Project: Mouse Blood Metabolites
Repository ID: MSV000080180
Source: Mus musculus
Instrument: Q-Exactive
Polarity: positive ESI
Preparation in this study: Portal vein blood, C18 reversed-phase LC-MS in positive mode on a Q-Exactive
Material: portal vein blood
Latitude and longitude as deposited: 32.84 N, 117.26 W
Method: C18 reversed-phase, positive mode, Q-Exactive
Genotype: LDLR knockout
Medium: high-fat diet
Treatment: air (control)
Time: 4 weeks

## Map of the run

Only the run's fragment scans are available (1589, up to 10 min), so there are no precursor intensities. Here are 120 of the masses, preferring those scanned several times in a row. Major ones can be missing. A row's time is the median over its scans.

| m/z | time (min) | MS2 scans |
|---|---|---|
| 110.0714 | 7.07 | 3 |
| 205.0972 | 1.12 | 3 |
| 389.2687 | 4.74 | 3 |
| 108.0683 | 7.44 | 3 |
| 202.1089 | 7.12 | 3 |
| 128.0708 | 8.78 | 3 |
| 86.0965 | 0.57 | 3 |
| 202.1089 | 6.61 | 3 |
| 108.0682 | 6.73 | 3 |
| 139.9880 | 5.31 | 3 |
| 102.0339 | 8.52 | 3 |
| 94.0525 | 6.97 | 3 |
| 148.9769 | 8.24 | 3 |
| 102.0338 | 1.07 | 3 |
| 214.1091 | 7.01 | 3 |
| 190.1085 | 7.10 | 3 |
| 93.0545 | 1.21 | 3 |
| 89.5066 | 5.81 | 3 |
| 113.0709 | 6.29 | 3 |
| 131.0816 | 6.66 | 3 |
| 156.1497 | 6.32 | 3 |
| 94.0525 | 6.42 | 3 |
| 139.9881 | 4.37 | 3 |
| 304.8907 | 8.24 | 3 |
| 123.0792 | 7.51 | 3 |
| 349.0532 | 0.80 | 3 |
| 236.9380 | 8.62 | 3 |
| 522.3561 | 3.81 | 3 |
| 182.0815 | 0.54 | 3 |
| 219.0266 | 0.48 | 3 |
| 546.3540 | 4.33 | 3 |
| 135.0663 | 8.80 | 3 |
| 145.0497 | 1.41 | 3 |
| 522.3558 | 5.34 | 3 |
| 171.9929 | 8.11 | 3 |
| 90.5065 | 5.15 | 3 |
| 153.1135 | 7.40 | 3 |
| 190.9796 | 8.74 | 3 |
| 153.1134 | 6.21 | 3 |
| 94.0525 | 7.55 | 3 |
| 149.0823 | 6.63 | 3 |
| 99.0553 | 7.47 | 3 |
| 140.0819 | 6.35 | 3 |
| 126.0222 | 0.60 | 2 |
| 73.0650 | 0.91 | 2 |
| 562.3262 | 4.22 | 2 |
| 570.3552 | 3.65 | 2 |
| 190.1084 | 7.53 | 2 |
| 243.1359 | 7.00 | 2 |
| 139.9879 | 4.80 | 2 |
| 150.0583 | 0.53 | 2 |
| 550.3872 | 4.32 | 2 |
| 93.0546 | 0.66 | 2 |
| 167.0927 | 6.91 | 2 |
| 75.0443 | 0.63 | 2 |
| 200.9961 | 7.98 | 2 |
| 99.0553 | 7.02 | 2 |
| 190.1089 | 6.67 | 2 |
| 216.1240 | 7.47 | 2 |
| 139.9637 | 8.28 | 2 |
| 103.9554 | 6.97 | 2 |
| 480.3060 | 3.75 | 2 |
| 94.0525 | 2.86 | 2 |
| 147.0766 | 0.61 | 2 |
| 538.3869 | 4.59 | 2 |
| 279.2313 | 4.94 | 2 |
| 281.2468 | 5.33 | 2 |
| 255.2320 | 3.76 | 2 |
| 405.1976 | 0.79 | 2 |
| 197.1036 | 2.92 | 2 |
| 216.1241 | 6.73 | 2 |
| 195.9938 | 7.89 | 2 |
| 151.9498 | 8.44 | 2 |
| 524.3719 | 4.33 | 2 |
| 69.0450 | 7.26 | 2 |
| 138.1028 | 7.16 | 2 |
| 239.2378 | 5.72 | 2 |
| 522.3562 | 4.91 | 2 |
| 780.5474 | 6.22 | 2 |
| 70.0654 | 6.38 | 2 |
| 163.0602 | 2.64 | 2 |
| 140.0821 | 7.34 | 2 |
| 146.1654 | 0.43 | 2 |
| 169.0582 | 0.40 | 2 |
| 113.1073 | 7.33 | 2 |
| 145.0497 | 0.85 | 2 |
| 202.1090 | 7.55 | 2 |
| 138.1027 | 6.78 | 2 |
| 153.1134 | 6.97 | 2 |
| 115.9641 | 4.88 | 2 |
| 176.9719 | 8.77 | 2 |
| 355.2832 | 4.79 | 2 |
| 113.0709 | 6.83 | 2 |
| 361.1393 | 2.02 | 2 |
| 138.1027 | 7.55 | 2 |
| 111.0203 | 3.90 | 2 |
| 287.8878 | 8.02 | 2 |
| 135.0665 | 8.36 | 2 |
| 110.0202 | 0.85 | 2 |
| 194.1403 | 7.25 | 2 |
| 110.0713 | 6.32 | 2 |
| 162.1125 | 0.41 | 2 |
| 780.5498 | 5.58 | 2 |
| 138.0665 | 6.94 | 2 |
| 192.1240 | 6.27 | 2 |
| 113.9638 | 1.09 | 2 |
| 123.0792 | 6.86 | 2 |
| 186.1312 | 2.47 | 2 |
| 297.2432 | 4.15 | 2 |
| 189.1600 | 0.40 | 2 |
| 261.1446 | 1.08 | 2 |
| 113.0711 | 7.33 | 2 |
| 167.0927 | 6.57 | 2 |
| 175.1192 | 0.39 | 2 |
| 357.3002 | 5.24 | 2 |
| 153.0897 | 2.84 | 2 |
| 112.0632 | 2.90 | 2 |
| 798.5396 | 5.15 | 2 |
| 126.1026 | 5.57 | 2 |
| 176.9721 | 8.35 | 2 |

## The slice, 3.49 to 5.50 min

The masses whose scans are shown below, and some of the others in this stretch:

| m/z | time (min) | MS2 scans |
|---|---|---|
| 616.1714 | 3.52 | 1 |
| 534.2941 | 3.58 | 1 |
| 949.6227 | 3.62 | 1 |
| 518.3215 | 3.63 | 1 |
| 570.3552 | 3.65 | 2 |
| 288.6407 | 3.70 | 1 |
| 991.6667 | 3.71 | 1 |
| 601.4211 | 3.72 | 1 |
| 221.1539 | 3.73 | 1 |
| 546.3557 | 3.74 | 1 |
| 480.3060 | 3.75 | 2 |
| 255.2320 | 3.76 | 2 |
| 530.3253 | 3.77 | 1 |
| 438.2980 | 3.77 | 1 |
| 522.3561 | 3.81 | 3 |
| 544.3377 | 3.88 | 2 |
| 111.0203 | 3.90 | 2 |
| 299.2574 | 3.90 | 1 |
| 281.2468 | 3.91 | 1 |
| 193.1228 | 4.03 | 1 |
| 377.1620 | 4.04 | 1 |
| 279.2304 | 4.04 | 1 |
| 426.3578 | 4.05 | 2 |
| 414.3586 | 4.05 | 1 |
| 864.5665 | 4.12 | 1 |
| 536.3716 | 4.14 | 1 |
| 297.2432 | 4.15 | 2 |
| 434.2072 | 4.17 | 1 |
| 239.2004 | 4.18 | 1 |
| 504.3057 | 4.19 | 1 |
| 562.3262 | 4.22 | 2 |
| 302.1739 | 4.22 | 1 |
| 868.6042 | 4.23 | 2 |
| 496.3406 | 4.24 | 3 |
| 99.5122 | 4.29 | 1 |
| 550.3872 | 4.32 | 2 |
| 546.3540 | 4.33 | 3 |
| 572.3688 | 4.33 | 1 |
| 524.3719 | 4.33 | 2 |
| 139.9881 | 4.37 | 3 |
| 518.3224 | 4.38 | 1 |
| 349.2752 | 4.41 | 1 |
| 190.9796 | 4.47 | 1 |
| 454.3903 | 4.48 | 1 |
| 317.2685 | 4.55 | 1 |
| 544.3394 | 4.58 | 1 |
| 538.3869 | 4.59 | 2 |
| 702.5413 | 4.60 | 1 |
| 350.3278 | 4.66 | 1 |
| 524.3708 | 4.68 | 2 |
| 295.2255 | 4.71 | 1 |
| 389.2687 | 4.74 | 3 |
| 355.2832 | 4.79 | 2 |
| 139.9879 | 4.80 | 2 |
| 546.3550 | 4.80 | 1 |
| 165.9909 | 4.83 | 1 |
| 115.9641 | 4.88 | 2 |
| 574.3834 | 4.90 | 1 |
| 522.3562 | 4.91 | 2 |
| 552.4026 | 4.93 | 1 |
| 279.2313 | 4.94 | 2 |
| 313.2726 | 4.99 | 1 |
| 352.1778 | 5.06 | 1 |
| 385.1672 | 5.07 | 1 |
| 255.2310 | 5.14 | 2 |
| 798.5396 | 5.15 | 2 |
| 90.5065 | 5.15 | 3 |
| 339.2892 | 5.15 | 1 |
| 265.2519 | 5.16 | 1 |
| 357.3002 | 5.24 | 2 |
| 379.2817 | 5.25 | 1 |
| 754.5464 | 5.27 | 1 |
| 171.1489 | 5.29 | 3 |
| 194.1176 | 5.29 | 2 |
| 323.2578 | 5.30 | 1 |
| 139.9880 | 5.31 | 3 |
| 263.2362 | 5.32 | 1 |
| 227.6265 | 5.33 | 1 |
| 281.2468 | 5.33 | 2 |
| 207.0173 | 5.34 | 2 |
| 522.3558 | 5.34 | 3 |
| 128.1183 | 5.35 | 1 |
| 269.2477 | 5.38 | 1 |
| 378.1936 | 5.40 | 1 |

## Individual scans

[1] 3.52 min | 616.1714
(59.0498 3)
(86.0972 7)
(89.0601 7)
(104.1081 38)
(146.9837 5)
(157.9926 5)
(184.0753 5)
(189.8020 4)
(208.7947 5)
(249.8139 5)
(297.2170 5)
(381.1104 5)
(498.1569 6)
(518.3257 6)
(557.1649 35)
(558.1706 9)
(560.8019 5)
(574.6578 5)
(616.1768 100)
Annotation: By mass alone: 104.1081 C5H14NO+, 89.0601 C4H9O2+, 86.0972 C5H12N+, 59.0498 C3H7O+. Often a marker: 104.1081 (choline), 89.0601 (polyethylene glycol unit); isomers are possible.

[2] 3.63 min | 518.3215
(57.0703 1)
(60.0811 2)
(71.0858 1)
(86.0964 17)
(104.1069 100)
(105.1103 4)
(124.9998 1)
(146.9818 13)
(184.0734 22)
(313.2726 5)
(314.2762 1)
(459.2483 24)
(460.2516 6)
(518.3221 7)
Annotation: Lipid LPC 16:0 (C24H50NO7P, [M+Na]+), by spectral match.
Fragment ions:
  57.0703 = C4H9+
  60.0811 = C3H10N+
  71.0858 = C5H11+
  86.0964 = C5H12N+
  104.1069 = C5H14NO+
  146.9818 = C2H5NaO4P+
  313.2726 = C19H37O3+
  459.2483 = C21H41NaO7P+ (loss of C3H9N)
  518.3221 = C24H50NNaO7P+ (precursor)

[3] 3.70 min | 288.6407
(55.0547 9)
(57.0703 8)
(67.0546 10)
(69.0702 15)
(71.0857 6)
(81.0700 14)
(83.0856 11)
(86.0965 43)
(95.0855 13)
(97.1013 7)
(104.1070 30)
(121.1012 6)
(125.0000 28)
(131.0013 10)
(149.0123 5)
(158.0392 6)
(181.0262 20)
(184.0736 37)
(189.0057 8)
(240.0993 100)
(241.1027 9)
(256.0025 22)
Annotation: By mass alone: 86.0965 C5H12N+, 83.0856 C6H11+, 81.0700 C6H9+, 71.0857 C5H11+, 69.0702 C5H9+, 67.0546 C5H7+, 57.0703 C4H9+, 55.0547 C4H7+.

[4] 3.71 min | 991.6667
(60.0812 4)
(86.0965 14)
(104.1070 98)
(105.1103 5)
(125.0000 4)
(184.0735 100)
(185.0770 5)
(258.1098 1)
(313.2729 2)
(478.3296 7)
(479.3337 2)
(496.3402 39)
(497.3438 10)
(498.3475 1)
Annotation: Appears at about the same time as scan 2, and the two masses fit one molecule, C24H50NO7P, as [M+Na]+ there and [2M+H]+ here. So this ion is probably C48H101N2O14P2+.
Fragment ions:
  86.0965 = C5H12N+
  104.1070 = C5H14NO+
  184.0735 = C5H15NO4P+

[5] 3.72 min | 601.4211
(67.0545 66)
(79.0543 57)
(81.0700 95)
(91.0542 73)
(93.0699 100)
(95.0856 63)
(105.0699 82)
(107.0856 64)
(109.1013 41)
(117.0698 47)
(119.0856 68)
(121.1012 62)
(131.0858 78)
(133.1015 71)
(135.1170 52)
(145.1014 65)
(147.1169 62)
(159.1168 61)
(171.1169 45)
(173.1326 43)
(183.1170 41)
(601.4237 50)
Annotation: Ion formula C40H57O4+; adduct and structure open. (p = 0.95).
Fragment ions:
  67.0545 = C5H7+
  79.0543 = C6H7+
  81.0700 = C6H9+
  91.0542 = C7H7+
  93.0699 = C7H9+
  95.0856 = C7H11+
  105.0699 = C8H9+
  107.0856 = C8H11+
  109.1013 = C8H13+
  117.0698 = C9H9+
  119.0856 = C9H11+
  121.1012 = C9H13+
  131.0858 = C10H11+
  133.1015 = C10H13+
  135.1170 = C10H15+
  145.1014 = C11H13+
  147.1169 = C11H15+
  159.1168 = C12H15+
  171.1169 = C13H15+
  173.1326 = C13H17+
  183.1170 = C14H15+
  601.4237 = C40H57O4+ (precursor)

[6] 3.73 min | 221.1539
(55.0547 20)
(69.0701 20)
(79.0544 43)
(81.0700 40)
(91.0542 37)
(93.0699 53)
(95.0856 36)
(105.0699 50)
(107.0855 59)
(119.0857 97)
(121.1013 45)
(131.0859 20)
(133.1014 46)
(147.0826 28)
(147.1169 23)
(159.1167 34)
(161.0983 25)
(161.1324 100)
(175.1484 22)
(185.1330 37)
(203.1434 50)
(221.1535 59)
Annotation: Ion formula C14H21O2+; adduct and structure open. (p = 1.00).
Fragment ions:
  55.0547 = C4H7+
  69.0701 = C5H9+
  79.0544 = C6H7+
  81.0700 = C6H9+
  91.0542 = C7H7+
  93.0699 = C7H9+
  95.0856 = C7H11+
  105.0699 = C8H9+
  107.0855 = C8H11+
  119.0857 = C9H11+
  121.1013 = C9H13+
  131.0859 = C10H11+ (loss of C4H10O2)
  133.1014 = C10H13+ (loss of C4H8O2)
  147.1169 = C11H15+ (loss of C3H6O2)
  159.1167 = C12H15+ (loss of C2H6O2)
  161.1324 = C12H17+ (loss of C2H4O2)
  175.1484 = C13H19+ (loss of CH2O2)
  185.1330 = C14H17+ (loss of 2 H2O)
  203.1434 = C14H19O+ (loss of H2O)
  221.1535 = C14H21O2+ (precursor)

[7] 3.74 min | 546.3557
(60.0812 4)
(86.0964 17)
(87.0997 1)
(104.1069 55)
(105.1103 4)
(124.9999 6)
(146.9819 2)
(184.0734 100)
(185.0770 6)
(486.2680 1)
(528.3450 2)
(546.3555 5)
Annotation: Probably LPC 20:3, C28H52NO7P, as [M+H]+. (p = 0.72).
Fragment ions:
  60.0812 = C3H10N+
  86.0964 = C5H12N+
  104.1069 = C5H14NO+
  124.9999 = C2H6O4P+
  184.0734 = C5H15NO4P+
  546.3555 = C28H53NO7P+ (precursor)

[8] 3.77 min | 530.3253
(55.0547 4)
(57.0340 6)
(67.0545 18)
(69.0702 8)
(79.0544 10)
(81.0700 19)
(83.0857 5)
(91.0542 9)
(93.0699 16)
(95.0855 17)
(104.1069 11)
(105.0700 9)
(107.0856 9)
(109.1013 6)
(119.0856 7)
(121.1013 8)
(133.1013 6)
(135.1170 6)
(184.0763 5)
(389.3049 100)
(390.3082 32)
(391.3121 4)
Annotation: Ion formula C27H49NO7P+; adduct and structure open. (p = 1.00). Likely class: Glycerophospholipids.
Fragment ions:
  55.0547 = C4H7+
  57.0340 = C3H5O+
  67.0545 = C5H7+
  69.0702 = C5H9+
  79.0544 = C6H7+
  81.0700 = C6H9+
  83.0857 = C6H11+
  91.0542 = C7H7+
  93.0699 = C7H9+
  95.0855 = C7H11+
  104.1069 = C5H14NO+
  105.0700 = C8H9+
  107.0856 = C8H11+
  109.1013 = C8H13+
  119.0856 = C9H11+
  121.1013 = C9H13+
  133.1013 = C10H13+
  135.1170 = C10H15+
  184.0763 = C12H10NO+
  389.3049 = C25H41O3+

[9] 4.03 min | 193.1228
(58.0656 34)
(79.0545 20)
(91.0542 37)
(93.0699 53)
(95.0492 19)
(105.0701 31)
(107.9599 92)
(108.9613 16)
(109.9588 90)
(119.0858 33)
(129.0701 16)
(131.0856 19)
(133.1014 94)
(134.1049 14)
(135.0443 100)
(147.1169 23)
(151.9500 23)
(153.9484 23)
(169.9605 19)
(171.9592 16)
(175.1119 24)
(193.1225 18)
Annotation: Ion formula C12H17O2+; adduct and structure open. (p = 0.99).
Fragment ions:
  79.0545 = C6H7+
  91.0542 = C7H7+
  93.0699 = C7H9+
  95.0492 = C6H7O+ (loss of C6H10O)
  105.0701 = C8H9+ (loss of C4H8O2)
  119.0858 = C9H11+ (loss of C3H6O2)
  129.0701 = C10H9+
  131.0856 = C10H11+ (loss of C2H6O2)
  133.1014 = C10H13+ (loss of C2H4O2)
  135.0443 = C8H7O2+ (loss of C4H10)
  147.1169 = C11H15+ (loss of CH2O2)
  175.1119 = C12H15O+ (loss of H2O)
  193.1225 = C12H17O2+ (precursor)

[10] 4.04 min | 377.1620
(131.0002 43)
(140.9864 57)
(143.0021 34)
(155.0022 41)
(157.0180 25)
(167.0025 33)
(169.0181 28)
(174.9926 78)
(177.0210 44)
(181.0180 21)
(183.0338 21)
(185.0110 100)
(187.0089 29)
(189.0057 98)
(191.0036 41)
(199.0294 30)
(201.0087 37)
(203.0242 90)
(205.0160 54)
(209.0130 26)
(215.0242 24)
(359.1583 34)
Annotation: Likely metal adduct ion. (p = 0.64)

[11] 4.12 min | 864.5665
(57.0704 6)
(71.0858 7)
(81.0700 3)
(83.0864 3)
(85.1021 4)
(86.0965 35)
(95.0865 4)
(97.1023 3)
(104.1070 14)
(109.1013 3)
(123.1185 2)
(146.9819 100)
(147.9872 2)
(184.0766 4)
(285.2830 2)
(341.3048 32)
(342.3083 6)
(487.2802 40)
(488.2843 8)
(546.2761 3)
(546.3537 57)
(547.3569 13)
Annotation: By mass alone: 104.1070 C5H14NO+, 86.0965 C5H12N+, 71.0858 C5H11+, 57.0704 C4H9+. Often a marker: 86.0965 (leucine or isoleucine immonium); isomers are possible.

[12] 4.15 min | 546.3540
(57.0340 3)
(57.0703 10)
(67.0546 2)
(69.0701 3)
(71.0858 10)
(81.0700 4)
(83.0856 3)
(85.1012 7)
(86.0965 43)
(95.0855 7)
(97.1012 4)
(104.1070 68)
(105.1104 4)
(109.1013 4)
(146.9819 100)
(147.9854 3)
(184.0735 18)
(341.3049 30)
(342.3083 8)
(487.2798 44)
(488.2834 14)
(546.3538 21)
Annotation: Ion formula C26H54NNaO7P+; adduct and structure open. (p = 1.00).
Fragment ions:
  57.0703 = C4H9+
  71.0858 = C5H11+
  81.0700 = C6H9+
  85.1012 = C6H13+
  86.0965 = C5H12N+
  95.0855 = C7H11+
  97.1012 = C7H13+
  104.1070 = C5H14NO+
  146.9819 = C2H5NaO4P+
  341.3049 = C21H41O3+
  487.2798 = C23H45NaO7P+ (loss of C3H9N)
  546.3538 = C26H54NNaO7P+ (precursor)

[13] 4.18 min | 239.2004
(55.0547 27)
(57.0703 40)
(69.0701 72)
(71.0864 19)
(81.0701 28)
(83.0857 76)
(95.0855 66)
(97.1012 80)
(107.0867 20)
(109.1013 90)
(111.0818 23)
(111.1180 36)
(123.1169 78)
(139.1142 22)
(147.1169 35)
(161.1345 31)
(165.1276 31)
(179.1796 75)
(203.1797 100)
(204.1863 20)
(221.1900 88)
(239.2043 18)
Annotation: Ion formula C15H27O2+; adduct and structure open. (p = 1.00).
Fragment ions:
  55.0547 = C4H7+
  57.0703 = C4H9+
  69.0701 = C5H9+
  71.0864 = C5H11+
  81.0701 = C6H9+
  83.0857 = C6H11+
  95.0855 = C7H11+
  97.1012 = C7H13+
  107.0867 = C8H11+
  109.1013 = C8H13+
  111.1180 = C8H15+
  123.1169 = C9H15+
  165.1276 = C11H17O+ (loss of C4H10O)
  179.1796 = C13H23+ (loss of C2H4O2)
  203.1797 = C15H23+ (loss of 2 H2O)
  204.1863 = C15H24+•
  221.1900 = C15H25O+ (loss of H2O)

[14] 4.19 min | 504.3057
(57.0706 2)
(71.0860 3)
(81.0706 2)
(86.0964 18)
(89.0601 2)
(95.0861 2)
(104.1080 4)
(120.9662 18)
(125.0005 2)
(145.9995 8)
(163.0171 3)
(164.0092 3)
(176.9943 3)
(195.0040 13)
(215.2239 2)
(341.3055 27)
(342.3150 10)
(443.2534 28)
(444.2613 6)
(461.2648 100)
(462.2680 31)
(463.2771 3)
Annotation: [M+Na]+ of LPE 18:0, C23H48NO7P. (p = 0.92).
Fragment ions:
  86.0964 = C5H12N+
  145.9995 = C4H5NO3P+
  341.3055 = C21H41O3+
  443.2534 = C21H41NaO6P+ (loss of C2H7NO)
  461.2648 = C21H43NaO7P+ (loss of C2H5N)

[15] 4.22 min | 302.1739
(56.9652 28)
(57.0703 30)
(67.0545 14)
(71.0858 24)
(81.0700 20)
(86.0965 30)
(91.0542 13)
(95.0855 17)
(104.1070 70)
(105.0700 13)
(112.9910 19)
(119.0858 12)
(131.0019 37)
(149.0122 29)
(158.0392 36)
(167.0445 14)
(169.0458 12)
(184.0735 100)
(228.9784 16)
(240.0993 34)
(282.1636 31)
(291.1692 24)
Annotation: By mass alone: 119.0858 C9H11+, 105.0700 C8H9+, 104.1070 C5H14NO+, 95.0855 C7H11+, 91.0542 C7H7+, 86.0965 C5H12N+, 81.0700 C6H9+, 71.0858 C5H11+, 67.0545 C5H7+, 57.0703 C4H9+. Often a marker: 104.1070 (choline); isomers are possible.

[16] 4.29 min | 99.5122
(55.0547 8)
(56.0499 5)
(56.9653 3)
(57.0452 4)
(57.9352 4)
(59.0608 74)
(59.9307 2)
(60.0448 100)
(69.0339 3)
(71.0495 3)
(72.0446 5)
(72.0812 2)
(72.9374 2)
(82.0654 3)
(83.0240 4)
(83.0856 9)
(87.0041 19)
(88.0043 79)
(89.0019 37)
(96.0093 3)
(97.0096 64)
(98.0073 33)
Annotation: No annotation.

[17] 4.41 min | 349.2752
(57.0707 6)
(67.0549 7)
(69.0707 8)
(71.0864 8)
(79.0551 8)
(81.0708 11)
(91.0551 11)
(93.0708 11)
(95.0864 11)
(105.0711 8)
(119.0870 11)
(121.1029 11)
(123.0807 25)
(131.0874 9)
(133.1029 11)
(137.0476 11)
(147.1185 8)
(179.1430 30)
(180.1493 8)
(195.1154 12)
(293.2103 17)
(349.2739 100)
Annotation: Best ion formula, uncertain: C22H37O3+. (p = 0.80).
Ranked candidates for C22H36O3 [M+H]+:
  CC1=CCC2C(C)(C)CCCC2(C)C12CCC(C)(CC1OC1CO)O2: 20%
  other: 80%
Fragment ions:
  57.0707 = C4H9+
  67.0549 = C5H7+
  69.0707 = C5H9+
  71.0864 = C5H11+
  79.0551 = C6H7+
  81.0708 = C6H9+
  91.0551 = C7H7+
  93.0708 = C7H9+
  95.0864 = C7H11+
  105.0711 = C8H9+
  123.0807 = C8H11O+
  179.1430 = C12H19O+
  293.2103 = C18H29O3+ (loss of C4H8)
  349.2739 = C22H37O3+ (precursor)

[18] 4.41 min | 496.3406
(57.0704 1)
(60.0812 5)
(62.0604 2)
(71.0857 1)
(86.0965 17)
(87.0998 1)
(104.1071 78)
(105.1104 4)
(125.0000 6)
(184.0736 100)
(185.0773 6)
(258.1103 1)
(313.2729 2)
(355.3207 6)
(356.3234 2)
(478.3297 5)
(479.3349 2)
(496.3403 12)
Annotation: Ion formula C24H51NO7P+; adduct and structure open. (p = 1.00). Likely class: Glycerophospholipids.
Fragment ions:
  60.0812 = C3H10N+
  86.0965 = C5H12N+
  104.1071 = C5H14NO+
  125.0000 = C2H6O4P+
  184.0736 = C5H15NO4P+
  355.3207 = C22H43O3+
  478.3297 = C24H49NO6P+ (loss of H2O)
  496.3403 = C24H51NO7P+ (precursor)

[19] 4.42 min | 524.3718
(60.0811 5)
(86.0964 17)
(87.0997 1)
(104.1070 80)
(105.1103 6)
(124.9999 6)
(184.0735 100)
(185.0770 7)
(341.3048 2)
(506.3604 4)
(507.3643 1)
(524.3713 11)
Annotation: Fragments are those of a lysophosphatidylcholine. Mass fits LPC 18:0, C26H54NO7P, as [M+H]+.
Fragment ions:
  60.0811 = C3H10N+
  86.0964 = C5H12N+
  104.1070 = C5H14NO+
  124.9999 = C2H6O4P+
  184.0735 = C5H15NO4P+
  524.3713 = C26H55NO7P+ (precursor)

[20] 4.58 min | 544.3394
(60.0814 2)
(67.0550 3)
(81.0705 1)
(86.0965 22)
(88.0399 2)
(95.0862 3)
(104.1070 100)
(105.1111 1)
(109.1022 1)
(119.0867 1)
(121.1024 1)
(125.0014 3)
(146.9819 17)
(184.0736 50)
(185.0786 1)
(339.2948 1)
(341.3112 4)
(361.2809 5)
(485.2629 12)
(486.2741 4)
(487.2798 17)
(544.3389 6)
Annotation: Likely formula C26H52NO7P ([M+Na]+, ion C26H52NNaO7P+). (p = 0.97).
Fragment ions:
  86.0965 = C5H12N+
  104.1070 = C5H14NO+
  146.9819 = C2H5NaO4P+
  485.2629 = C23H43NaO7P+ (loss of C3H9N)
  487.2798 = C23H45NaO7P+ (loss of C3H7N)
  544.3389 = C26H52NNaO7P+ (precursor)

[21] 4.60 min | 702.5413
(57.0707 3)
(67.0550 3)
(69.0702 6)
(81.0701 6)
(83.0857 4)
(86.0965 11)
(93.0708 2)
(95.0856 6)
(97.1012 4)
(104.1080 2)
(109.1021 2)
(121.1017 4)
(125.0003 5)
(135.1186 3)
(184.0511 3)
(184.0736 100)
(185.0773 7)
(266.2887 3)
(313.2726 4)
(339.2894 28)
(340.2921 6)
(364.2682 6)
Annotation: Ion formula C39H77NO7P+; adduct and structure open. (p = 0.97). Likely class: Glycerophospholipids.
Fragment ions:
  69.0702 = C5H9+
  81.0701 = C6H9+
  83.0857 = C6H11+
  86.0965 = C5H12N+
  95.0856 = C7H11+
  121.1017 = C9H13+
  125.0003 = C2H6O4P+
  184.0736 = C5H15NO4P+
  313.2726 = C19H37O3+
  339.2894 = C21H39O3+

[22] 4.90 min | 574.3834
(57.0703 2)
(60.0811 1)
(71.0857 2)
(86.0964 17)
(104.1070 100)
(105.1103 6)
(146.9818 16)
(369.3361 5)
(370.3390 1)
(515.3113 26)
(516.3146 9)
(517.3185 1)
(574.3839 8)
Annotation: Likely formula C28H58NO7P ([M+Na]+, ion C28H58NNaO7P+). (p = 0.99).
Fragment ions:
  86.0964 = C5H12N+
  104.1070 = C5H14NO+
  146.9818 = C2H5NaO4P+
  369.3361 = C23H45O3+
  515.3113 = C25H49NaO7P+ (loss of C3H9N)
  574.3839 = C28H58NNaO7P+ (precursor)

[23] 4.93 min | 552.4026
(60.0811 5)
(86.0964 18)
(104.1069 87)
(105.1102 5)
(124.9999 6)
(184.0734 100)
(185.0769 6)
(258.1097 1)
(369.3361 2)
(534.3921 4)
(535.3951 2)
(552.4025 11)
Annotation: Elutes with scan 22, and together they fit one molecule, C28H58NO7P, as [M+Na]+ there and [M+H]+ here. Lipid: LPC 20:0 (C28H58NO7P, [M+H]+).
Fragment ions:
  60.0811 = C3H10N+
  86.0964 = C5H12N+
  104.1069 = C5H14NO+
  124.9999 = C2H6O4P+
  184.0734 = C5H15NO4P+
  552.4025 = C28H59NO7P+ (precursor)

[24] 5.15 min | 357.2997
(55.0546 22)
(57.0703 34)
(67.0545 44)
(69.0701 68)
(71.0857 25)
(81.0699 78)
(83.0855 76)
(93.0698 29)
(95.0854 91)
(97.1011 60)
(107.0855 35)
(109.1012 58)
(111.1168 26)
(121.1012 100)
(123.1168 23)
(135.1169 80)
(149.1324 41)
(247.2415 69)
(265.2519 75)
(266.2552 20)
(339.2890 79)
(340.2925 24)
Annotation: [M+H]+ of MG 18:1, C21H40O4; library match, given at the level the spectrum supports. Double-bond position and branching are not determined.
Fragment ions:
  55.0546 = C4H7+
  57.0703 = C4H9+
  67.0545 = C5H7+
  69.0701 = C5H9+
  71.0857 = C5H11+
  81.0699 = C6H9+
  83.0855 = C6H11+
  93.0698 = C7H9+
  95.0854 = C7H11+
  97.1011 = C7H13+
  107.0855 = C8H11+
  109.1012 = C8H13+
  111.1168 = C8H15+
  121.1012 = C9H13+
  123.1168 = C9H15+
  135.1169 = C10H15+
  149.1324 = C11H17+
  247.2415 = C18H31+
  265.2519 = C18H33O+ (loss of C3H8O3)
  339.2890 = C21H39O3+ (loss of H2O)

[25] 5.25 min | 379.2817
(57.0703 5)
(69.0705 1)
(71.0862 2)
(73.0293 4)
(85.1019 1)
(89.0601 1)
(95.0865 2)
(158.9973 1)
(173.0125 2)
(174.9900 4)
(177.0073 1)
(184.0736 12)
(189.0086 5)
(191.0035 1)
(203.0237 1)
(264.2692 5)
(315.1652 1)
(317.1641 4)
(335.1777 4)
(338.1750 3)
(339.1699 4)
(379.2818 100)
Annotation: Appears at about the same time as scan 24, and the two masses fit one molecule, C21H40O4, as [M+H]+ there and [M+Na]+ here. From this scan alone: By mass alone: 95.0865 C7H11+, 89.0601 C4H9O2+, 85.1019 C6H13+, 73.0293 C3H5O2+, 71.0862 C5H11+, 69.0705 C5H9+, 57.0703 C4H9+.

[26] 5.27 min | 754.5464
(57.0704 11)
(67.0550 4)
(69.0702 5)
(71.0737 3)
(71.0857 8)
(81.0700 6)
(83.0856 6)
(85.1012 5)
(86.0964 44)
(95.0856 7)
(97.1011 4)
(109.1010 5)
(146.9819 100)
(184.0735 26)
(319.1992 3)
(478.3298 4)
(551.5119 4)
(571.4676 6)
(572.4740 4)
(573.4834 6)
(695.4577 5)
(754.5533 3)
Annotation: By mass alone: 95.0856 C7H11+, 86.0964 C5H12N+, 83.0856 C6H11+, 81.0700 C6H9+, 71.0857 C5H11+, 57.0704 C4H9+.

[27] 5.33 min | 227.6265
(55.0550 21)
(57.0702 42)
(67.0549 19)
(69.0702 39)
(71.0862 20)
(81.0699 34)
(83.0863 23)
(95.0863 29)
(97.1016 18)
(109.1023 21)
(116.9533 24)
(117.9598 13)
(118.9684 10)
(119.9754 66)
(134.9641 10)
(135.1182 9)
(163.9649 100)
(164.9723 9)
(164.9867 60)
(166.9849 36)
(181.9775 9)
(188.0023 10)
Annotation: Unassigned.

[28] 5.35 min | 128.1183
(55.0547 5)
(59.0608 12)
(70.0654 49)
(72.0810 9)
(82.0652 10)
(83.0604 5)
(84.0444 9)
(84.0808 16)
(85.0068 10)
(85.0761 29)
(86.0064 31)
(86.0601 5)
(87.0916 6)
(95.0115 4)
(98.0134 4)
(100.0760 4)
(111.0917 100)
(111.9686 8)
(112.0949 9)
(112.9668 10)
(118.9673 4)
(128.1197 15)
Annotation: Likely formula C6H13N3 ([M+H]+, ion C6H14N3+). (p = 0.80).
Fragment ions:
  55.0547 = C4H7+ (loss of C2H7N3)
  59.0608 = C2H7N2+ (loss of C4H7N)
  70.0654 = C4H8N+ (loss of C2H6N2)
  72.0810 = C4H10N+ (loss of C2H4N2)
  82.0652 = C5H8N+ (loss of CH6N2)
  83.0604 = C4H7N2+ (loss of C2H7N)
  84.0808 = C5H10N+ (loss of CH4N2)
  85.0761 = C4H9N2+ (loss of C2H5N)
  87.0916 = C4H11N2+ (loss of C2H3N)
  111.0917 = C6H11N2+ (loss of NH3)
  128.1197 = C6H14N3+ (precursor)

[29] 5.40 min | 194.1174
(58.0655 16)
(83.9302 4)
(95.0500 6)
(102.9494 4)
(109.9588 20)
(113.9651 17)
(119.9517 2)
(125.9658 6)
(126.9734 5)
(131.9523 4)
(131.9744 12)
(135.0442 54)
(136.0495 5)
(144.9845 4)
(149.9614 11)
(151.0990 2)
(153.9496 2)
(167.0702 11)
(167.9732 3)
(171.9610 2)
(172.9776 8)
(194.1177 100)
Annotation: Ion formula C11H16NO2+; adduct and structure open.

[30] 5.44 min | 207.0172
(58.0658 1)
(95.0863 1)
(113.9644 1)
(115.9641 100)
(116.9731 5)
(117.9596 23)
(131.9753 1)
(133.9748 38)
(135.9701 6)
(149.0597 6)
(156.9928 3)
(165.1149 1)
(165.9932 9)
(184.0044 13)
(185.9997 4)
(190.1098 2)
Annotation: Likely inorganic or metal-containing ion. (p = 0.80)

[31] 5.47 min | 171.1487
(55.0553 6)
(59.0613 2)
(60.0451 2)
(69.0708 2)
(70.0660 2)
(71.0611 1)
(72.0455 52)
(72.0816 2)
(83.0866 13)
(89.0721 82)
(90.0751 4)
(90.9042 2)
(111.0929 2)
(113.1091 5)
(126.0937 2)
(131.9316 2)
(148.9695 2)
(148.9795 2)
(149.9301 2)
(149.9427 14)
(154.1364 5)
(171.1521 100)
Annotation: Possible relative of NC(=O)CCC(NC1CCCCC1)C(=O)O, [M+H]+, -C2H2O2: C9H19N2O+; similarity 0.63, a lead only. Ranked ion formulas (unconfirmed): C9H19N2O+ 0.83. If right, neutral C9H18N2O, [M+H]+. If C9H19N2O+: fragment formulas: 89.0721 C3H9N2O+, 83.0866 C6H11+, 72.0455 C3H6NO+, 55.0553 C4H7+.

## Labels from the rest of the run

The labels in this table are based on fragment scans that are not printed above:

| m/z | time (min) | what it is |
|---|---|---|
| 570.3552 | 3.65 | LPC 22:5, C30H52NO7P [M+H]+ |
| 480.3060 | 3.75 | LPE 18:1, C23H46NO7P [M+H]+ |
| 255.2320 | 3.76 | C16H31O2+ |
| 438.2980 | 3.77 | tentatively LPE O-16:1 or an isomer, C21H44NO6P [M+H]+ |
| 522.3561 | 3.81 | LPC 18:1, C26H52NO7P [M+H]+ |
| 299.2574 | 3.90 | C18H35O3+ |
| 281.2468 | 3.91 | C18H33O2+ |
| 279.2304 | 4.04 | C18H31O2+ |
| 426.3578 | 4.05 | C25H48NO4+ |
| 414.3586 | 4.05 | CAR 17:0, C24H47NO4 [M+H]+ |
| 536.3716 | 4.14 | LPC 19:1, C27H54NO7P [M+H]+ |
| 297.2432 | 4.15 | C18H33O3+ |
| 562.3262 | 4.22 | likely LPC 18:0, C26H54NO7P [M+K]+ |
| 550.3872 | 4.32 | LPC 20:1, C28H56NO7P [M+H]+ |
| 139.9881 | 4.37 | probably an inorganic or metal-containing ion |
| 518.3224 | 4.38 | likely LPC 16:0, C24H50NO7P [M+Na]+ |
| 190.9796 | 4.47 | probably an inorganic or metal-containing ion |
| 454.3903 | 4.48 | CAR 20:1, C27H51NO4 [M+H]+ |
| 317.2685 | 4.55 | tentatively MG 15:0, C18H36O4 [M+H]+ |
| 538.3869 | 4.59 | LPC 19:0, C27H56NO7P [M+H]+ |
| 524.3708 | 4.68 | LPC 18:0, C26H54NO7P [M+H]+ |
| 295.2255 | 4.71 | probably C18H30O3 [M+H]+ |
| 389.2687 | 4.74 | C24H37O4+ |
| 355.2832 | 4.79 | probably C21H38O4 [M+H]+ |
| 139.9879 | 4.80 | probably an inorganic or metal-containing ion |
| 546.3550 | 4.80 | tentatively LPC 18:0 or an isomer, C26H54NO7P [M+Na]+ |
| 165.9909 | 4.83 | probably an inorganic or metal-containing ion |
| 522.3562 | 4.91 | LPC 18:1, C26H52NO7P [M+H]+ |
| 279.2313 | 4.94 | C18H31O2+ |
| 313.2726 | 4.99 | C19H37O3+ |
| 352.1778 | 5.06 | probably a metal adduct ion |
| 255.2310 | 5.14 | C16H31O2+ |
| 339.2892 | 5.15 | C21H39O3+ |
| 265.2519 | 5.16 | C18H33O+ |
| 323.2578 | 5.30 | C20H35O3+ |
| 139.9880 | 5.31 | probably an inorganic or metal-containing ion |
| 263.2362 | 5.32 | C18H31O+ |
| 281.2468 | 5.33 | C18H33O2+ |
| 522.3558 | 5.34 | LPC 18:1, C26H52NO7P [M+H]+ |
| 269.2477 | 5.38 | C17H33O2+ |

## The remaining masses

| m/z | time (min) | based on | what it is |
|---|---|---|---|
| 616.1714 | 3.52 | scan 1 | unknown |
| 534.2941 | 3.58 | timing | probably [M+K]+ of the molecule that gives 518.3215 (putatively LPC 16:0) |
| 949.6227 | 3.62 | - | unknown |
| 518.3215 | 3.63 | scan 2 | putatively LPC 16:0, C24H50NO7P [M+Na]+ |
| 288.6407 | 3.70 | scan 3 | unknown |
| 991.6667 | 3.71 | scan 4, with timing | probably [2M+H]+ of the molecule that gives 518.3215 (putatively LPC 16:0) |
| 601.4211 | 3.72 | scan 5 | C40H57O4+ |
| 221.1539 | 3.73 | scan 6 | C14H21O2+ |
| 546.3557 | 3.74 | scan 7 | likely LPC 20:3, C28H52NO7P [M+H]+ |
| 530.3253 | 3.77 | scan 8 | C27H49NO7P+ |
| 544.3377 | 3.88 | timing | probably [M+Na]+ of the molecule that gives 522.3561 (LPC 18:1) |
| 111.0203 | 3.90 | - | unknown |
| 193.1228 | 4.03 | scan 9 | C12H17O2+ |
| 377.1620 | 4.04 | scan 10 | probably a metal adduct ion |
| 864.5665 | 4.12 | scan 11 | unknown |
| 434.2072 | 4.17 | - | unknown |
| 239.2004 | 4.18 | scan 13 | C15H27O2+ |
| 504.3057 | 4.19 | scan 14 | LPE 18:0, C23H48NO7P [M+Na]+ |
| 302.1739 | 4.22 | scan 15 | unknown |
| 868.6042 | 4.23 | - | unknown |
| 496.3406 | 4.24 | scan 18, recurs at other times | C24H51NO7P+ (perhaps background, or a peak's tail) |
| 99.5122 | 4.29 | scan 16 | unknown |
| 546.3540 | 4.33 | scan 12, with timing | probably [M+Na]+ of the molecule that gives 524.3719 (LPC 18:0) |
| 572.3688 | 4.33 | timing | probably [M+Na]+ of the molecule that gives 550.3872 (LPC 20:1) |
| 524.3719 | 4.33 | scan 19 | LPC 18:0, C26H54NO7P [M+H]+ |
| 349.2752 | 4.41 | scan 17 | tentatively C22H37O3+ |
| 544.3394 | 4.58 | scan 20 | probably C26H52NO7P [M+Na]+ |
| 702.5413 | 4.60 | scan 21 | C39H77NO7P+ |
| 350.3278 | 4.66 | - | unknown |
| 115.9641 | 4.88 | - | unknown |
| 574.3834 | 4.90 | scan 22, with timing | probably [M+Na]+ of the molecule that gives 552.4026 (LPC 20:0) |
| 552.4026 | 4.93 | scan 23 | LPC 20:0, C28H58NO7P [M+H]+ |
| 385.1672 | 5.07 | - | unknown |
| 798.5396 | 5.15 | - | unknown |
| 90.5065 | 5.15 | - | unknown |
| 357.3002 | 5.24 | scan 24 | putatively MG 18:1, C21H40O4 [M+H]+ |
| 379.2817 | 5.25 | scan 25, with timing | probably [M+Na]+ of the molecule that gives 357.3002 (putatively MG 18:1) |
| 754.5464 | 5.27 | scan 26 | unknown |
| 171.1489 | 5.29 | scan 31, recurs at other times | unknown (perhaps background, or a peak's tail) |
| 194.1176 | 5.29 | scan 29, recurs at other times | probably C11H16NO2+ (perhaps background, or a peak's tail) |
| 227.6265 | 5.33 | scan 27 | unknown |
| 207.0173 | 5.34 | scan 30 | probably an inorganic or metal-containing ion |
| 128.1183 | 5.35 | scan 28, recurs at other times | probably C6H13N3 [M+H]+ (perhaps background, or a peak's tail) |
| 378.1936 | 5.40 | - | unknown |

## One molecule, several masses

- At 3.63 min, 3 masses probably come from one molecule, putatively LPC 16:0 (C24H50NO7P): 518.3215 [M+Na]+, 534.2941 [M+K]+ and 991.6667 [2M+H]+.
- At 3.81 min, 2 masses probably come from one molecule, LPC 18:1 (C26H52NO7P): 522.3561 [M+H]+ and 544.3377 [M+Na]+.
- At 4.32 min, 2 masses probably come from one molecule, LPC 20:1 (C28H56NO7P): 550.3872 [M+H]+ and 572.3688 [M+Na]+.
- At 4.33 min, 2 masses probably come from one molecule, LPC 18:0 (C26H54NO7P): 524.3719 [M+H]+ and 546.3540 [M+Na]+.
- At 4.93 min, 2 masses probably come from one molecule, LPC 20:0 (C28H58NO7P): 552.4026 [M+H]+ and 574.3834 [M+Na]+.
- At 5.24 min, 2 masses probably come from one molecule, putatively MG 18:1 (C21H40O4): 357.3002 [M+H]+ and 379.2817 [M+Na]+.